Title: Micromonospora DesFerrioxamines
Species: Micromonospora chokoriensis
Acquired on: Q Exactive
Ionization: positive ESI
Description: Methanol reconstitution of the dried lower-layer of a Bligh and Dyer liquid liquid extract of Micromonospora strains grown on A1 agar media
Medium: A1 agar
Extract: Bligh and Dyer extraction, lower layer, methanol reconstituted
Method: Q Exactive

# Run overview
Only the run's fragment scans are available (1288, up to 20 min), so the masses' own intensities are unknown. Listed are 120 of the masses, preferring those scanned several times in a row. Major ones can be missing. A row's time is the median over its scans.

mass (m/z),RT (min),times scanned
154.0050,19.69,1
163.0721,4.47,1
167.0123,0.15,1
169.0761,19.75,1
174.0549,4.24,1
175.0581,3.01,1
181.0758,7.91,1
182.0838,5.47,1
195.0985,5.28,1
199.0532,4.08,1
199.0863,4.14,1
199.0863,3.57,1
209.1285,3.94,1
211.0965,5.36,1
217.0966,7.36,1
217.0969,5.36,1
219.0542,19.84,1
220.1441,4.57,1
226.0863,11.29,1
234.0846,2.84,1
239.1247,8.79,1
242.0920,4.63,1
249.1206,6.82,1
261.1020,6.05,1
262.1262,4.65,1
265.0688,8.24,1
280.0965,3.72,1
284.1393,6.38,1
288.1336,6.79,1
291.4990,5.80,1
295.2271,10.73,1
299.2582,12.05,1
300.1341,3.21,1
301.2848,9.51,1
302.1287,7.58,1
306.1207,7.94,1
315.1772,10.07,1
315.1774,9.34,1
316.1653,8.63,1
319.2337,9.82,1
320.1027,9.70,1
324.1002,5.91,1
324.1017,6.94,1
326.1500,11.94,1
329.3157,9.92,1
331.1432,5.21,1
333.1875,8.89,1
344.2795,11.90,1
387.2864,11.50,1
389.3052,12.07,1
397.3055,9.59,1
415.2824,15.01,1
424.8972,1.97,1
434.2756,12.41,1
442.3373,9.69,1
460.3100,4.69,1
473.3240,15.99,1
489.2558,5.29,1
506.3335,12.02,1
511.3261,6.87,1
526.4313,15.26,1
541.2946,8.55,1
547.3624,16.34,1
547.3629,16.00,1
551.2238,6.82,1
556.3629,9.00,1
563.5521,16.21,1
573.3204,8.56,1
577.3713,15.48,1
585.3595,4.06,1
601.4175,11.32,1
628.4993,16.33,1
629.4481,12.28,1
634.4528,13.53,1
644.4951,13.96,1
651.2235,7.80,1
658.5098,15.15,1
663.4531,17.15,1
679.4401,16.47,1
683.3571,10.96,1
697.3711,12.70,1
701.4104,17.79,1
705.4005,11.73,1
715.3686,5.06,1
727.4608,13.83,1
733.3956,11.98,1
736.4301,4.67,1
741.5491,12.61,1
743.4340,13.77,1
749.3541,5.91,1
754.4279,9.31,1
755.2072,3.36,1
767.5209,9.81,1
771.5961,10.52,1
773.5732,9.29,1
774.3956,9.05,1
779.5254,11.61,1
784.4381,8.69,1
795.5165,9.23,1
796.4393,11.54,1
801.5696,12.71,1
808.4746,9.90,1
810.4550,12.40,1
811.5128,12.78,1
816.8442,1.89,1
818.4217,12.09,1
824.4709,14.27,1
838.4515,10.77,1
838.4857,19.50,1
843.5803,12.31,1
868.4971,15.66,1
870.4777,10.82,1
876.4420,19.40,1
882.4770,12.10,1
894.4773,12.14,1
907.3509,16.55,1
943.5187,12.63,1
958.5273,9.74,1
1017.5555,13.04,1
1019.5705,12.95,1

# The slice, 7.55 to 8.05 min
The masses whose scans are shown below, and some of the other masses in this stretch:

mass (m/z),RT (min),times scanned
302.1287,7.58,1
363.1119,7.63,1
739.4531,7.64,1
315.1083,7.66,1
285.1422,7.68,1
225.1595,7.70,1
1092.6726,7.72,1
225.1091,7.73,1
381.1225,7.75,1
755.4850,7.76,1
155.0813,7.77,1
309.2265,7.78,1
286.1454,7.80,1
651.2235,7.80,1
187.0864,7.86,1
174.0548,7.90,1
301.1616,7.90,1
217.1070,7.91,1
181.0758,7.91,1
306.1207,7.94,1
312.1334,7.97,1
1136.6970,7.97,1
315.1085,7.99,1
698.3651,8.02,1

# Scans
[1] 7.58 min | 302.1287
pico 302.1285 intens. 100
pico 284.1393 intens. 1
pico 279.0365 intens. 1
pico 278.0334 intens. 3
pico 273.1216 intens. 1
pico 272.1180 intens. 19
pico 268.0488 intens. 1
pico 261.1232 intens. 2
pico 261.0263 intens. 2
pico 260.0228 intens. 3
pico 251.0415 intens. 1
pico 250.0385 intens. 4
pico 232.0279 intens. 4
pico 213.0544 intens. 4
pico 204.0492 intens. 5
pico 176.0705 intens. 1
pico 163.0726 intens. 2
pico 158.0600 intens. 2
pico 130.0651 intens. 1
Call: Precursor loses CH2O to 272.1180. Small ions: 130.0651 C9H8N+.

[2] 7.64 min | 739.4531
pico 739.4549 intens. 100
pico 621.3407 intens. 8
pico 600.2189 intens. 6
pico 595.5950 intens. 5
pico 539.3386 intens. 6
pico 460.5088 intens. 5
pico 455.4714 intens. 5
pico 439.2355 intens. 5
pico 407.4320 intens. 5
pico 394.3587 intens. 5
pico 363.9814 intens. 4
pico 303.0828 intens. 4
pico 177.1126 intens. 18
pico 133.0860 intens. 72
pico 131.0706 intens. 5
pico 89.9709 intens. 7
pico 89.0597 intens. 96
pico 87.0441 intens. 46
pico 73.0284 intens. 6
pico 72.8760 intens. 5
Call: Small ions: 133.0860 C6H13O3+, 89.0597 C4H9O2+, 87.0441 C4H7O2+, 73.0284 C3H5O2+. Often a marker: 133.0860 (polyethylene glycol unit), 89.0597 (polyethylene glycol unit); isomers are possible.

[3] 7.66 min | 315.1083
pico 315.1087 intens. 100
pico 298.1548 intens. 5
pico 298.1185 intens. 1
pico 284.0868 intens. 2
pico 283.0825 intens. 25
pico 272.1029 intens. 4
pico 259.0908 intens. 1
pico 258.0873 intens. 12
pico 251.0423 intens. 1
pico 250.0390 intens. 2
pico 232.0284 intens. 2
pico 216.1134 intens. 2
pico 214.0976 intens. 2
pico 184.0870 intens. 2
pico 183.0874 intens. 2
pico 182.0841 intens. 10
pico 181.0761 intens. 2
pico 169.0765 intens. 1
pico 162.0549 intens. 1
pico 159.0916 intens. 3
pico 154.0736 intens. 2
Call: C15H15N4O4+; most likely C15H14N4O4 as [M+H]+. No structure assigned.
Peak formulas, by exact mass: m/z 159.0916 C10H11N2+; m/z 162.0549 C9H8NO2+; m/z 169.0765 C11H9N2+; m/z 181.0761 C12H9N2+; m/z 182.0841 C12H10N2+•; m/z 214.0976 C12H12N3O+; m/z 216.1134 C12H14N3O+; m/z 258.0873 C13H12N3O3+; m/z 272.1029 C14H14N3O3+; m/z 283.0825 C14H11N4O3+; m/z 315.1087 precursor

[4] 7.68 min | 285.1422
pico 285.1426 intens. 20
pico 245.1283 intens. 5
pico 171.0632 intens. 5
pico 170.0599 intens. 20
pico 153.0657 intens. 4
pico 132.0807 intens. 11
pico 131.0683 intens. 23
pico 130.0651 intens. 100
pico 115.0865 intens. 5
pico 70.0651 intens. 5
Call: [M+H]+ of C16H17N3O2: cyclo(L-Trp-L-Pro), O=C1NC(Cc2c[nH]c3ccccc23)C(=O)N2CCCC12, or an isomer much like it. The selected precursor is its M+1 isotope peak.

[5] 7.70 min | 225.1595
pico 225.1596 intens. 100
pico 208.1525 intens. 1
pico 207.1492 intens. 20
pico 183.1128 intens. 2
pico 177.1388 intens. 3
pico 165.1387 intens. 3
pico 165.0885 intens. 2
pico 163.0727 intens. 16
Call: C12H21N2O2+; most likely C12H20N2O2 as [M+H]+. No structure assigned.
Peak formulas, by exact mass: m/z 165.1387 C10H17N2+; m/z 177.1388 C11H17N2+; m/z 183.1128 C9H15N2O2+; m/z 207.1492 C12H19N2O+; m/z 225.1596 precursor

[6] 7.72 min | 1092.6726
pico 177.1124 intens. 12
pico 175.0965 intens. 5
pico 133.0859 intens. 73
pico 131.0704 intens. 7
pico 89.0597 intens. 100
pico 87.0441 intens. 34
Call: [M+NH4]+ of C48H98O25, probably OCCOCCOCCOCCOCCOCCOCCOCCOCCOCCOCCOCCOCCOCCOCCOCCOCCOCCOCCOCCOCCOCCOCCOCCO.
Peak formulas, by exact mass: m/z 87.0441 C4H7O2+; m/z 89.0597 C4H9O2+; m/z 131.0704 C6H11O3+; m/z 133.0859 C6H13O3+; m/z 175.0965 C8H15O4+; m/z 177.1124 C8H17O4+
Possible structures for C48H98O25 [M+NH4]+ (probability): OCCOCCOCCOCCOCCOCCOCCOCCOCCOCCOCCOCCOCCOCCOCCOCCOCCOCCOCCOCCOCCOCCOCCOCCO (0.71); other (0.29)

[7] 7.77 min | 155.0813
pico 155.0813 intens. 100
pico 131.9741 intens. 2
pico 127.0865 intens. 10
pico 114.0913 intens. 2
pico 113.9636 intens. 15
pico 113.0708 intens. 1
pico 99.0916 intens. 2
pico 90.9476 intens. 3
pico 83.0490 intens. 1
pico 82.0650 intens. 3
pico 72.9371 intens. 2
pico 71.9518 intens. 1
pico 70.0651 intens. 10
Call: The ion is C7H11N2O2+. Likely class: Carboxylic acids and derivatives.
Peak formulas, by exact mass: m/z 70.0651 C4H8N+; m/z 82.0650 C5H8N+; m/z 83.0490 C5H7O+; m/z 99.0916 C5H11N2+; m/z 113.0708 C5H9N2O+; m/z 127.0865 C6H11N2O+; m/z 155.0813 precursor

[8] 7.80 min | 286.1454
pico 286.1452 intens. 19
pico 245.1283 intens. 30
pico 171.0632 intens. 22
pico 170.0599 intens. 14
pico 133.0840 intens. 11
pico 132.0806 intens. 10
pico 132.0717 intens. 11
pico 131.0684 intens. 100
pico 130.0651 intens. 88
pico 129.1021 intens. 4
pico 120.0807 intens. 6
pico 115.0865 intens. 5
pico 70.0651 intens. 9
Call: Ion formula probably C17H20NO3+.

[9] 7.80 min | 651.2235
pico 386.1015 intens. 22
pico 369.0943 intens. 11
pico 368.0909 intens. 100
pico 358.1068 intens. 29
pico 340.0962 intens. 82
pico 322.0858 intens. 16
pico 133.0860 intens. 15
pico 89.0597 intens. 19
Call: Small ions: 133.0860 C6H13O3+, 89.0597 C4H9O2+. Often a marker: 89.0597 (polyethylene glycol unit); isomers are possible.

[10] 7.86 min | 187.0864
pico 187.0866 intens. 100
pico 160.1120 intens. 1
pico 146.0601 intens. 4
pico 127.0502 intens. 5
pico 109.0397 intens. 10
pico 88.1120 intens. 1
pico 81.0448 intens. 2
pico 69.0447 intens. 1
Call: Ion formula probably C11H11N2O+. Another ion of the same compound would help confirm this.
Peak formulas, by exact mass: m/z 69.0447 C3H5N2+; m/z 81.0448 C4H5N2+; m/z 109.0397 C5H5N2O+; m/z 146.0601 C9H8NO+; m/z 187.0866 precursor

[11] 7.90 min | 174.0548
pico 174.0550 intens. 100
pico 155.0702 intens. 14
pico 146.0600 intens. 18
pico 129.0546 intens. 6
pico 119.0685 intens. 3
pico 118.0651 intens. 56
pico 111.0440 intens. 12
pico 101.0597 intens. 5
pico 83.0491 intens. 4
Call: C10H8NO2+; most likely C10H7NO2 as [M+H]+. No structure assigned.
Peak formulas, by exact mass: m/z 118.0651 C8H8N+; m/z 146.0600 C9H8NO+; m/z 174.0550 precursor

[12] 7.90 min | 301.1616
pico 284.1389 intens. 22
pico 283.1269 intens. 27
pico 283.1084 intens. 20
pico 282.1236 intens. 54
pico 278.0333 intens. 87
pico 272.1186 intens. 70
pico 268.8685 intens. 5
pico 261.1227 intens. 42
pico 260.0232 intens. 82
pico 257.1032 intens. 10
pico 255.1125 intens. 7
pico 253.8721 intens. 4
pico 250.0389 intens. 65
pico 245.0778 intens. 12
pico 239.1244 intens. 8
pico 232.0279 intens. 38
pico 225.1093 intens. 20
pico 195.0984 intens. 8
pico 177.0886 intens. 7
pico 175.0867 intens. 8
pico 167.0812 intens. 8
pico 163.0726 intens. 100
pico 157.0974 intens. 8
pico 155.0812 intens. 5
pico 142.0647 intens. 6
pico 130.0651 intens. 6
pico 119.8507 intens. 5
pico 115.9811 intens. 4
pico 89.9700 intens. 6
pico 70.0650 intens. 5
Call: Small ions: 130.0651 C9H8N+.

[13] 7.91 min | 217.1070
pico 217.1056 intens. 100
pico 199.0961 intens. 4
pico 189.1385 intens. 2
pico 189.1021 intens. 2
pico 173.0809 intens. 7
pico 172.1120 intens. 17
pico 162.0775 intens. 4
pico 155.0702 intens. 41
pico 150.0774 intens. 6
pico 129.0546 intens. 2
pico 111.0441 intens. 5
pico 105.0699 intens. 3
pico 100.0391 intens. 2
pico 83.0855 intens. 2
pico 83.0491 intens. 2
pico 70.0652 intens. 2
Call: C10H17O5+; most likely C10H16O5 as [M+H]+. No structure assigned. A better scan would help confirm this.
Peak formulas, by exact mass: m/z 83.0491 C5H7O+; m/z 83.0855 C6H11+; m/z 105.0699 C8H9+; m/z 111.0441 C6H7O2+; m/z 129.0546 C6H9O3+; m/z 155.0702 C8H11O3+; m/z 173.0809 C8H13O4+; m/z 199.0961 C10H15O4+; m/z 217.1056 precursor
Possible structures (probability): Lactone G (AA-DEG), O=C1CCCCC(=O)OCCOCCO1 as [M+H]+ (0.27); bis(2-hydroxyethyl) hexanedioate, O=C(CCCCC(=O)OCCO)OCCO as [M+H-H2O]+ (0.16); other (0.57)

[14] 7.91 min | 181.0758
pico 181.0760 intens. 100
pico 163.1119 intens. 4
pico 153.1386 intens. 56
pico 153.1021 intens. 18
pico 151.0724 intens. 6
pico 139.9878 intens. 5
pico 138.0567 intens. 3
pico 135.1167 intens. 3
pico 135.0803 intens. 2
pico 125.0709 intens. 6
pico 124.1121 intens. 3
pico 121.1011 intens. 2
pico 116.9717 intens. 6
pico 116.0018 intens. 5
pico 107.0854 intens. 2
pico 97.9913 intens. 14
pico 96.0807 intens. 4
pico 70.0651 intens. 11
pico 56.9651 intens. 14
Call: Small ions: 70.0651 C4H8N+. Often a marker: 70.0651 (proline immonium); isomers are possible.

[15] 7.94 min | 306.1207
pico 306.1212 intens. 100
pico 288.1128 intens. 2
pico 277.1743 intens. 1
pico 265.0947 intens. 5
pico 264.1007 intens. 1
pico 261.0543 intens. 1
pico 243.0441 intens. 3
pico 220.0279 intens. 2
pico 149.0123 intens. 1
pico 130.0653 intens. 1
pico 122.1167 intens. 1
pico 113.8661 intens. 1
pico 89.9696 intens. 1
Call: The ion is C16H17N3NaO2+. Another ion of the same compound would help confirm this.

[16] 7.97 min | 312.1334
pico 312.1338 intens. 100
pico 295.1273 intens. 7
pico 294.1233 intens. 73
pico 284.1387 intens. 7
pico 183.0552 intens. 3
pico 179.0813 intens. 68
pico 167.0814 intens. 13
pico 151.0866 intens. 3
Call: C17H18N3O3+; most likely C17H17N3O3 as [M+H]+. No structure assigned.
Peak formulas, by exact mass: m/z 151.0866 C8H11N2O+; m/z 167.0814 C8H11N2O2+; m/z 179.0813 C9H11N2O2+; m/z 183.0552 C11H7N2O+; m/z 284.1387 C16H18N3O2+; m/z 294.1233 C17H16N3O2+; m/z 312.1338 precursor

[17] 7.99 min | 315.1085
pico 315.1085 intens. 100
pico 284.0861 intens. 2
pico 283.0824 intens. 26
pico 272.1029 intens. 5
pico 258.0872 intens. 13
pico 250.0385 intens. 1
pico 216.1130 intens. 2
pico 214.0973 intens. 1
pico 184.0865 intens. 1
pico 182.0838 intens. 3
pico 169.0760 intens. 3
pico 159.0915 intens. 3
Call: C15H15N4O4+; most likely C15H14N4O4 as [M+H]+. No structure assigned.
Peak formulas, by exact mass: m/z 159.0915 C10H11N2+; m/z 169.0760 C11H9N2+; m/z 182.0838 C12H10N2+•; m/z 184.0865 C11H10N3+; m/z 214.0973 C12H12N3O+; m/z 216.1130 C12H14N3O+; m/z 258.0872 C13H12N3O3+; m/z 272.1029 C14H14N3O3+; m/z 283.0824 C14H11N4O3+; m/z 315.1085 precursor

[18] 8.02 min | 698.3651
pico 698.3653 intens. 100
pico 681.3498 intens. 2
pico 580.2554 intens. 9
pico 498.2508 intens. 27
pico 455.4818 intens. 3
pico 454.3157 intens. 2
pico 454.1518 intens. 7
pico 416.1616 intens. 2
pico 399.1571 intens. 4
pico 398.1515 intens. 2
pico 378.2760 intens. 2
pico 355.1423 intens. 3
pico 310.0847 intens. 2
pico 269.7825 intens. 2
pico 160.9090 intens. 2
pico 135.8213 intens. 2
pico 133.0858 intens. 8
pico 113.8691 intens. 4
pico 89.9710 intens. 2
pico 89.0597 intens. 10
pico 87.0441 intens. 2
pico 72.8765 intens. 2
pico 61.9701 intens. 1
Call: Candidate ion formulas, none certain: C32H57N3NaO10S+ 0.12. Small ions: 89.0597 C4H9O2+, 87.0441 C4H7O2+. Often a marker: 89.0597 (polyethylene glycol unit); isomers are possible.

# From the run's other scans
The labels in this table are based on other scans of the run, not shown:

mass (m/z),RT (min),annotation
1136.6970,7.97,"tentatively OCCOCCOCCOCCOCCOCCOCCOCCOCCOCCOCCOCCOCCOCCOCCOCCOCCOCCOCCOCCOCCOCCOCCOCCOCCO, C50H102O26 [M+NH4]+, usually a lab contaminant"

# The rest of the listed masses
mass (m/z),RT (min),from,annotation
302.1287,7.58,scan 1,unlabelled
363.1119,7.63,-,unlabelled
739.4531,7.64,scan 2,unlabelled
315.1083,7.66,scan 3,probably C15H14N4O4 [M+H]+
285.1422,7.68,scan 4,perhaps an isotope peak of C16H18N3O2+
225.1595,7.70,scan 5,probably C12H20N2O2 [M+H]+
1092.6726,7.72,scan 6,"likely OCCOCCOCCOCCOCCOCCOCCOCCOCCOCCOCCOCCOCCOCCOCCOCCOCCOCCOCCOCCOCCOCCOCCOCCO, C48H98O25 [M+NH4]+, usually a lab contaminant"
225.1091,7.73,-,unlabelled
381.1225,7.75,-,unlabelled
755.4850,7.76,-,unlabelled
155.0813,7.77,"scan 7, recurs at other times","C7H11N2O2+ (perhaps background, or a peak's tail)"
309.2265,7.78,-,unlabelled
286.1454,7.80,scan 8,tentatively C17H20NO3+
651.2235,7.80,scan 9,unlabelled
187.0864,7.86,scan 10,tentatively C11H11N2O+
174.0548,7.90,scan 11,probably C10H7NO2 [M+H]+
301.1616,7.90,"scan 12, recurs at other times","unlabelled (perhaps background, or a peak's tail)"
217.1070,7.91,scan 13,probably C10H16O5 [M+H]+
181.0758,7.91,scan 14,unlabelled
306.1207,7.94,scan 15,probably C16H17N3NaO2+
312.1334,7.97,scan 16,probably C17H17N3O3 [M+H]+
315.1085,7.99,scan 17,probably C15H14N4O4 [M+H]+
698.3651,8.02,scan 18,unlabelled